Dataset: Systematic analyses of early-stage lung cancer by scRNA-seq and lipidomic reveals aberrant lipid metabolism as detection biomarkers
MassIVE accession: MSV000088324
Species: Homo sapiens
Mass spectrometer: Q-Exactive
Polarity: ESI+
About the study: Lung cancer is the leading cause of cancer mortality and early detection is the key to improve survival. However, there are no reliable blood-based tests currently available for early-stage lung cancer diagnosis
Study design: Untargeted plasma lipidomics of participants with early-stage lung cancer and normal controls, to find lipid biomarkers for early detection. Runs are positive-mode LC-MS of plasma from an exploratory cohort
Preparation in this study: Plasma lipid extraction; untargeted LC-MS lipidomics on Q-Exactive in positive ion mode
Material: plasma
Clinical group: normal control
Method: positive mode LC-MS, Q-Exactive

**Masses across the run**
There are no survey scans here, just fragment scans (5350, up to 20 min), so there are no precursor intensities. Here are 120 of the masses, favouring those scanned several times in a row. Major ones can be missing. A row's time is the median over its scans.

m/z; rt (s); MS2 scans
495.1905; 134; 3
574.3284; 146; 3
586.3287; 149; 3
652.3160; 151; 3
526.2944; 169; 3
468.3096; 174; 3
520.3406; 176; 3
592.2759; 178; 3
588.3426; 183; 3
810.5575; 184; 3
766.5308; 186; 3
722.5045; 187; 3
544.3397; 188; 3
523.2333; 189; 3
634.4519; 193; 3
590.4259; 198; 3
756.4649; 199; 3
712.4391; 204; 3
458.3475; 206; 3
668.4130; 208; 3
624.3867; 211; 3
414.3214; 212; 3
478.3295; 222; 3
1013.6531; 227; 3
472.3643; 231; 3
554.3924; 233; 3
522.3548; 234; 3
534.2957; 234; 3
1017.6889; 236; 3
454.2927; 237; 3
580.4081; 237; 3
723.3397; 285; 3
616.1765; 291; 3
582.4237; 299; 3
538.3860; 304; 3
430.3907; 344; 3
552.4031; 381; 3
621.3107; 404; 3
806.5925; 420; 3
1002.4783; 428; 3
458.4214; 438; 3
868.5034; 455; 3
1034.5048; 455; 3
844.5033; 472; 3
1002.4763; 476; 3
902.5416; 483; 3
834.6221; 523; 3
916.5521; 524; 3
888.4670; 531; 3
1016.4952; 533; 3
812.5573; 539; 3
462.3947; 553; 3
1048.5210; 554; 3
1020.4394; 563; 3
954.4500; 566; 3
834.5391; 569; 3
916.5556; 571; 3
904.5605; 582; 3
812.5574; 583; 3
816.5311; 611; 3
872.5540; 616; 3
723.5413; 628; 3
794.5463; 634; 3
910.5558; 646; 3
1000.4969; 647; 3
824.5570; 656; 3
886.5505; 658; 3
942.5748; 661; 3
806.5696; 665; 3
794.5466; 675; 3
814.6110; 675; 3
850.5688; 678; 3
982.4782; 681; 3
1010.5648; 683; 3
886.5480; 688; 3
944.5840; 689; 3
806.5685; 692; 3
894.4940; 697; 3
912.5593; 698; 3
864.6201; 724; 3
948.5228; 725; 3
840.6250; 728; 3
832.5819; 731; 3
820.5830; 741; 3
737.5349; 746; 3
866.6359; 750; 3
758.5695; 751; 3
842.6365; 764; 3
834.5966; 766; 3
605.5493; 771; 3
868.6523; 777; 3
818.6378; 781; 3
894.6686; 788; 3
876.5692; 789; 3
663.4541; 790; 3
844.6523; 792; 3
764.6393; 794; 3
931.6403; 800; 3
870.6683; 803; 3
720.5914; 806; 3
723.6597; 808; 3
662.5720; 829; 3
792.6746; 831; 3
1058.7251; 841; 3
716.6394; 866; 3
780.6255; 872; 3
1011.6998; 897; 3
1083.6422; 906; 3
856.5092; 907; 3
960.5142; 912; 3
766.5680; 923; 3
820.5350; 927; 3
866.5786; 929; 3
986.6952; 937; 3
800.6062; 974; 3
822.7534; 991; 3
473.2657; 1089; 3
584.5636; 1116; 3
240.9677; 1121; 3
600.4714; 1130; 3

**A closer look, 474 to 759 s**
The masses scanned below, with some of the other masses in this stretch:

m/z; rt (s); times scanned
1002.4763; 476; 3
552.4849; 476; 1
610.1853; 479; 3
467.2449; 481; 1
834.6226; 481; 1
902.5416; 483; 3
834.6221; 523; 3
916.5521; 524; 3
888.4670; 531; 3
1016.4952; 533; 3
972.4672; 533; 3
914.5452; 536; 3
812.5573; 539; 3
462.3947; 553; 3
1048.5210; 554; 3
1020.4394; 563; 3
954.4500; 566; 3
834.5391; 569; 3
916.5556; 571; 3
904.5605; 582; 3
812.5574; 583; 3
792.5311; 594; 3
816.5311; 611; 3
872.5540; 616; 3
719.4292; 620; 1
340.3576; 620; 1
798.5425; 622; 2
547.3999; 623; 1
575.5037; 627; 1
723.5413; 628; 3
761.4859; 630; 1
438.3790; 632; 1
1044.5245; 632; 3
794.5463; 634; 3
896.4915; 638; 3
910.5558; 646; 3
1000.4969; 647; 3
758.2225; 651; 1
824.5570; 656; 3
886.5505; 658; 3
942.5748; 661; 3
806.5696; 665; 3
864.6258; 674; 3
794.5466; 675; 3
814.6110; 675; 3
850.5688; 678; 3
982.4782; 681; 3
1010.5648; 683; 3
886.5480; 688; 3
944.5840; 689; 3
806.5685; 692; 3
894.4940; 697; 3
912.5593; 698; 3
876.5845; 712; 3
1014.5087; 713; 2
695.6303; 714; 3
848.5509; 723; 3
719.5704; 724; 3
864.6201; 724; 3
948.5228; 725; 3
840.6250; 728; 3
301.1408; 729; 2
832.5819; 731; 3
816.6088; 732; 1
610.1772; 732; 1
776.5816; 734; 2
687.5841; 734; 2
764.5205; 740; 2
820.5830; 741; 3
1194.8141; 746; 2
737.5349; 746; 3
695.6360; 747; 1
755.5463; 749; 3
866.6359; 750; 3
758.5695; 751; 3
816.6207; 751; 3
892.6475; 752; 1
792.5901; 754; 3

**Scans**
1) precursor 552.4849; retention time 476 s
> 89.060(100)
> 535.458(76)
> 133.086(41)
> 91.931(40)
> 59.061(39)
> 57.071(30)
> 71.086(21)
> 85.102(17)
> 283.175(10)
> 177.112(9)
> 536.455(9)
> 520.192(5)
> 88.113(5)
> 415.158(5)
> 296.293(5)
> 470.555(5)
Losses from the precursor: NH3 to 535.458. [M+NH4]+ of C30H62O7; a weak lead is CCCCCCCCCCCCCCCCCCOCCOCCOCCOCCOCCOCCO or something close to it. Confidence 0.65. Class: Organooxygen compounds.

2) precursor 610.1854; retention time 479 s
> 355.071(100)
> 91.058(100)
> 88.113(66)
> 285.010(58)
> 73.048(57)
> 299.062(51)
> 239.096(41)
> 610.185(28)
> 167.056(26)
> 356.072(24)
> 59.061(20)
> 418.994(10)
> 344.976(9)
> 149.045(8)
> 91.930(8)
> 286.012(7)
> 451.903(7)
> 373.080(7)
Likely siloxane background ion. Confidence 0.95.

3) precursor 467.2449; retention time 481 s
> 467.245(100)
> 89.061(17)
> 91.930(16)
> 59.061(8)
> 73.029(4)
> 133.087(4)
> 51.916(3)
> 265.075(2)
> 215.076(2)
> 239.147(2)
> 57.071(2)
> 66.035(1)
Small ions: 89.061 C4H9O2+, 73.029 C3H5O2+, 66.035 C4H4N+, 59.061 C2H7N2+, 57.071 C4H9+. No formula scored well. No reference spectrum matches.

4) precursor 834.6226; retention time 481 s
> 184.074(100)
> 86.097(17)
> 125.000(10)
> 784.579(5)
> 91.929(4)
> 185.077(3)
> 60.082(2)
A weak lead: PC 37:1;O2, C45H88NO10P, [M+H]+. Confidence 0.50.

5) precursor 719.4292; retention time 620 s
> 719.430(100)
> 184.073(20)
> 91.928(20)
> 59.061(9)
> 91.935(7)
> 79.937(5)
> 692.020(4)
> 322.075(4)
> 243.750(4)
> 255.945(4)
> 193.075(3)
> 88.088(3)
Small ions: 88.088 C3H10N3+, 59.061 C2H7N2+. No formula scored well. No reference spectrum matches.

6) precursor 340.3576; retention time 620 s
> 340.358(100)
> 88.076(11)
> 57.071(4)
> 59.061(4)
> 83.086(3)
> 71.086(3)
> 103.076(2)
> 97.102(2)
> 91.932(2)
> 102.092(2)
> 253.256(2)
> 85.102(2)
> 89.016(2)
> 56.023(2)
Likely formula C22H45NO ([M+H]+, ion C22H46NO+). Confidence 0.89.
Structure candidates for C22H45NO [M+H]+, most likely first: Docosanamide, CCCCCCCCCCCCCCCCCCCCCC(N)=O: 0.08; 4-octadecylmorpholine, CCCCCCCCCCCCCCCCCCN1CCOCC1: 0.06; not listed: 0.86

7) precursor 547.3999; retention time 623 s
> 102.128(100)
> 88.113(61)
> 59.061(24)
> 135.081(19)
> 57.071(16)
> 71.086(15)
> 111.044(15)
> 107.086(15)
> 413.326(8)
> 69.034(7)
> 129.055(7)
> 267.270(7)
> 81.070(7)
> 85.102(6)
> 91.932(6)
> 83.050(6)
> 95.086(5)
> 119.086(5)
Best ion formula, uncertain: C33H55O6+. This spectrum alone may not be enough to confirm it. Some main peaks are unassigned, so the spectrum may be mixed.

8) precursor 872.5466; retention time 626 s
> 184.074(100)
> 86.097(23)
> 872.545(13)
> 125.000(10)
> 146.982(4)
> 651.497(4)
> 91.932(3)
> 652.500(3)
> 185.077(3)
Best ion formula, uncertain: C47H80NNaO10P+. Another ion of the same compound would help confirm this. Confidence 0.65.

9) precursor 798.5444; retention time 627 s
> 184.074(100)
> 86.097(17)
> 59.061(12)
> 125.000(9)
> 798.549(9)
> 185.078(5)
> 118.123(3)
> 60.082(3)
A weak lead: PC 34:1, C42H82NO8P, [M+K]+. Another ion of the same compound would help confirm this. Confidence 0.60.

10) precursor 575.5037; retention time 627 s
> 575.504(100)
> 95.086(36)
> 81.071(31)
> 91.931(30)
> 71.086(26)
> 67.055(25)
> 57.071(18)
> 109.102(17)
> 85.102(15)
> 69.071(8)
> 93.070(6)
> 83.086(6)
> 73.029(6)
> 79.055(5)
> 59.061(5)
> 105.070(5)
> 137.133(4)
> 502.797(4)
Likely formula C37H68O5 ([M+H-H2O]+, ion C37H67O4+). Confidence 0.88.

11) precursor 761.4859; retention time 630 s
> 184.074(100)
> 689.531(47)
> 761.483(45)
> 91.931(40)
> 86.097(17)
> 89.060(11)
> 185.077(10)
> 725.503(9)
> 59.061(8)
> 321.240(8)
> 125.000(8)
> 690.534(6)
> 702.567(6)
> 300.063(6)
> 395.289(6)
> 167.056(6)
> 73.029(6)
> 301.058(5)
Small ions: 89.060 C4H9O2+, 86.097 C5H12N+, 73.029 C3H5O2+, 59.061 C2H7N2+. No formula scored well. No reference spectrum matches.

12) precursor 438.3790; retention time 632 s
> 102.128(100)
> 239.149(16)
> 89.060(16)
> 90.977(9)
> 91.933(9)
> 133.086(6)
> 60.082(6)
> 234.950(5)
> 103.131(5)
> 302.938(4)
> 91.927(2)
Best ion formula, uncertain: C23H52NO6+. Confidence 0.76.

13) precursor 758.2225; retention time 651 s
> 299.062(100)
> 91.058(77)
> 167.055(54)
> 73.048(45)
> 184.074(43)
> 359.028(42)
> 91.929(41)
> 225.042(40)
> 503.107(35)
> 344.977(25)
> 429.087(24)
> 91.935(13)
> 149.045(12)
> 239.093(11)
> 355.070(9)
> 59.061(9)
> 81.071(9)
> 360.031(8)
Likely siloxane background ion. Confidence 0.95.

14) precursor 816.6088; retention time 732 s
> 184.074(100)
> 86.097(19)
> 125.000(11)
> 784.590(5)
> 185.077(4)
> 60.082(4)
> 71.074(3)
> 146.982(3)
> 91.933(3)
Best ion formula, uncertain: C45H87NO9P+.

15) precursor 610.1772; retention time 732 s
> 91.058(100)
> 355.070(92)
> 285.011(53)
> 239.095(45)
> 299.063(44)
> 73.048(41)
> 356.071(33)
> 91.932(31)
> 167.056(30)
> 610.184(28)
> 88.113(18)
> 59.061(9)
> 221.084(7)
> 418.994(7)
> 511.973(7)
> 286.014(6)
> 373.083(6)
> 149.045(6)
Likely siloxane background ion. Confidence 0.95.

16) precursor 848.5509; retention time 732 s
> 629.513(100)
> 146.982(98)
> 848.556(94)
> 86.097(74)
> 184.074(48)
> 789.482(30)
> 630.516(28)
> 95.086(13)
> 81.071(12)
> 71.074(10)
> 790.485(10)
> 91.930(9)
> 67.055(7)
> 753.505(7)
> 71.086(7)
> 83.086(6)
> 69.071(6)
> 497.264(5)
Losses from the precursor: C3H9N to 789.482. Small ions: 95.086 C7H11+, 86.097 C5H12N+, 81.071 C6H9+, 71.086 C5H11+, 67.055 C5H7+. No formula scored well. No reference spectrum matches.

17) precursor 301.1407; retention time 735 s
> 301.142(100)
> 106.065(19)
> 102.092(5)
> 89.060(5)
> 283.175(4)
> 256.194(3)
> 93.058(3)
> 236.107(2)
Small ions: 106.065 C7H8N+, 89.060 C4H9O2+. No formula scored well. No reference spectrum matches.

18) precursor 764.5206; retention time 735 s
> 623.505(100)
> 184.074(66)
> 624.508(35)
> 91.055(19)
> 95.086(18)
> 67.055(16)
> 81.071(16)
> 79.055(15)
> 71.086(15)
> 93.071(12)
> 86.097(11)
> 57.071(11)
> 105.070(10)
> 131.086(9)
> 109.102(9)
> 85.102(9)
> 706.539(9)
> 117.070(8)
Losses from the precursor: C2H8NO4P to 623.505. The ion is C43H75NO8P+. Confidence 0.98. Class: Glycerophospholipids.

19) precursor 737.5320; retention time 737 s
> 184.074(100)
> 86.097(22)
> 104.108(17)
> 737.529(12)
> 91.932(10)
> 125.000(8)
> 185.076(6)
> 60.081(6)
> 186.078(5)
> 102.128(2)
Small ions: 104.108 C5H14NO+, 86.097 C5H12N+, 60.081 C3H10N+. No formula scored well. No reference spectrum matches.

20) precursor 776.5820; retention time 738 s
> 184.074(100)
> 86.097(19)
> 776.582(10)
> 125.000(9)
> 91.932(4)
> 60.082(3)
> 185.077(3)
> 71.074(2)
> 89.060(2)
Likely formula C42H82NO9P ([M+H]+, ion C42H83NO9P+). Confidence 0.85. Class: Glycerophospholipids.

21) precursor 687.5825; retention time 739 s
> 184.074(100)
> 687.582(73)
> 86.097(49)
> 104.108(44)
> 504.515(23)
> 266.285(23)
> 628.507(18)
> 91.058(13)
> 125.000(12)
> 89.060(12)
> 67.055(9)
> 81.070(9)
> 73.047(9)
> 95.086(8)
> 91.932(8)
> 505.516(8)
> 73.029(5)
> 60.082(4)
Best ion formula, uncertain: C39H80N2O5P+. Confidence 0.70.

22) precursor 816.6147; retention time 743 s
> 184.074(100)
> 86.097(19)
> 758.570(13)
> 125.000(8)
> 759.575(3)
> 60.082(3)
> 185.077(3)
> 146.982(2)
Best ion formula, uncertain: C45H87NO9P+.

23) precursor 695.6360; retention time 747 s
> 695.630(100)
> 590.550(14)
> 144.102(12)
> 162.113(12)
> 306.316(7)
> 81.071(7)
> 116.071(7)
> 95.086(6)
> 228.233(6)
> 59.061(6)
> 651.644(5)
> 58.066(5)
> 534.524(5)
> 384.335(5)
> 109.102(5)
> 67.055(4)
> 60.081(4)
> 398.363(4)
Best ion formula, uncertain: C42H83N2O5+. Confidence 0.76.

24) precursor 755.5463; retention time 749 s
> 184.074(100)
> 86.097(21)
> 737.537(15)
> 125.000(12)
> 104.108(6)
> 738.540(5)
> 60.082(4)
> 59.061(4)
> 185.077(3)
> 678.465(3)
Losses from the precursor: H2O to 737.537. Small ions: 104.108 C5H14NO+, 86.097 C5H12N+. No formula scored well. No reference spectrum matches.

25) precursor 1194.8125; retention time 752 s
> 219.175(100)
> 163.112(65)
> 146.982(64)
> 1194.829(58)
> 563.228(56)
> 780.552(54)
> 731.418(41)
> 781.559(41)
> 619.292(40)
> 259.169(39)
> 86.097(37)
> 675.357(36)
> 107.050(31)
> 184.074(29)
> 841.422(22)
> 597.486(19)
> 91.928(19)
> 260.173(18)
Best ion formula, uncertain: C73H112NO12+. Another ion of the same compound would help confirm this. Confidence 0.68.

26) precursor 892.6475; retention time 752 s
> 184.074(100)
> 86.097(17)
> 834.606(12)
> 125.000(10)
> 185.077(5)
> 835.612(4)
Best ion formula, uncertain: C51H91NO9P+.

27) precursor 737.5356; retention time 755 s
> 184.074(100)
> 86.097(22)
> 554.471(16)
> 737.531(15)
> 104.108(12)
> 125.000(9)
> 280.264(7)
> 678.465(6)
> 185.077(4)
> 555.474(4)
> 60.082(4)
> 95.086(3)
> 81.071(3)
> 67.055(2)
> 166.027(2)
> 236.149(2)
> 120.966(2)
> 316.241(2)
Small ions: 104.108 C5H14NO+, 86.097 C5H12N+. No formula scored well. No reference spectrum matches.

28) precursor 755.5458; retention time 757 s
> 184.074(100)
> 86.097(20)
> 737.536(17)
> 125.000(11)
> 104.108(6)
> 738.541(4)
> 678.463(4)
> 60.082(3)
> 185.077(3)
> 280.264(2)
Losses from the precursor: H2O to 737.536. A weak lead: SM 35:1;O2, C40H81N2O6P, [M+K]+. Another ion of the same compound would help confirm this. Confidence 0.55.

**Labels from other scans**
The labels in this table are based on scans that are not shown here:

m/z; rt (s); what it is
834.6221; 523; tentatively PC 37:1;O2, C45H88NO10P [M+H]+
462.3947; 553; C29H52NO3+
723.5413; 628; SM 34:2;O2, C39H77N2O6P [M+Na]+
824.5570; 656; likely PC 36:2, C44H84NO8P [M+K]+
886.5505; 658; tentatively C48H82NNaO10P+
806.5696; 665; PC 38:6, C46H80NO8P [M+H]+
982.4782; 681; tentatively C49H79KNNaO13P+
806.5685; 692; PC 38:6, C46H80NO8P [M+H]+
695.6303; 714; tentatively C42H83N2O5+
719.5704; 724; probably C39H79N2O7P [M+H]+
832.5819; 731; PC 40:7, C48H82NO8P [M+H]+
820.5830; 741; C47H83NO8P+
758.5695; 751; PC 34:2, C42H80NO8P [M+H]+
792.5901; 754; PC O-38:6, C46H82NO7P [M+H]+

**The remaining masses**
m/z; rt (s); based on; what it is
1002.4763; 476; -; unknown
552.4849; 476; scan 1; tentatively CCCCCCCCCCCCCCCCCCOCCOCCOCCOCCOCCOCCO or an isomer, C30H62O7 [M+NH4]+, usually a lab contaminant
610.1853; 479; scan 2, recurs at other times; probably a siloxane background ion (perhaps background, or a peak's tail)
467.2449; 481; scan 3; unknown
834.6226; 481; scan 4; tentatively PC 37:1;O2, C45H88NO10P [M+H]+
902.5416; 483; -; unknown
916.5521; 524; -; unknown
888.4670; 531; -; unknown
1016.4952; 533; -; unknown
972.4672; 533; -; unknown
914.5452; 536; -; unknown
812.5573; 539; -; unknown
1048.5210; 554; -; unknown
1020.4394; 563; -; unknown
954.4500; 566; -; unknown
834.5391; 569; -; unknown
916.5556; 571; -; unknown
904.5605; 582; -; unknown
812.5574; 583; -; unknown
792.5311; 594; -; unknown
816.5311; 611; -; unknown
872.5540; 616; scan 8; tentatively C47H80NNaO10P+
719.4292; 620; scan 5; unknown
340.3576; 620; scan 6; probably C22H45NO [M+H]+
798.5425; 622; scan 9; tentatively PC 34:1, C42H82NO8P [M+K]+
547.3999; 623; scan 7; tentatively C33H55O6+ (the spectrum may be mixed)
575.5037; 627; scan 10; probably C37H68O5 [M+H-H2O]+
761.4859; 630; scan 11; unknown
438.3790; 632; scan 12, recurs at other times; tentatively C23H52NO6+ (perhaps background, or a peak's tail)
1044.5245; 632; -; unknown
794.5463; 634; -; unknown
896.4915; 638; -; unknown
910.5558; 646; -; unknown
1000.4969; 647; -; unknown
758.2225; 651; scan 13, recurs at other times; probably a siloxane background ion (perhaps background, or a peak's tail)
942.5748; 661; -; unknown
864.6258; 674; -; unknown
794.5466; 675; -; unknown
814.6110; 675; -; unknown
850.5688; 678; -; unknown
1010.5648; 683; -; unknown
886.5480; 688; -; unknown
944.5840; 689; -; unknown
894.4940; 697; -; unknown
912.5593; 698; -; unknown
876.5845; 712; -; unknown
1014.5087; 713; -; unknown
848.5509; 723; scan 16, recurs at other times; unknown (perhaps background, or a peak's tail)
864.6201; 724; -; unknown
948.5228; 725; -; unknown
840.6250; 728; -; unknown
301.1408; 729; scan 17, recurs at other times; unknown (perhaps background, or a peak's tail)
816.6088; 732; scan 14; tentatively C45H87NO9P+
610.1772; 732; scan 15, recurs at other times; probably a siloxane background ion (perhaps background, or a peak's tail)
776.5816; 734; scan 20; probably C42H82NO9P [M+H]+
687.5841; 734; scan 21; tentatively C39H80N2O5P+
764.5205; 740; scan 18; C43H75NO8P+
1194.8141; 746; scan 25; tentatively C73H112NO12+
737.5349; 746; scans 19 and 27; unknown
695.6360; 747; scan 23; tentatively C42H83N2O5+
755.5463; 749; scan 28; tentatively SM 35:1;O2, C40H81N2O6P [M+K]+
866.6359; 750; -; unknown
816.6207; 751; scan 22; tentatively C45H87NO9P+
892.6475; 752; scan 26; tentatively C51H91NO9P+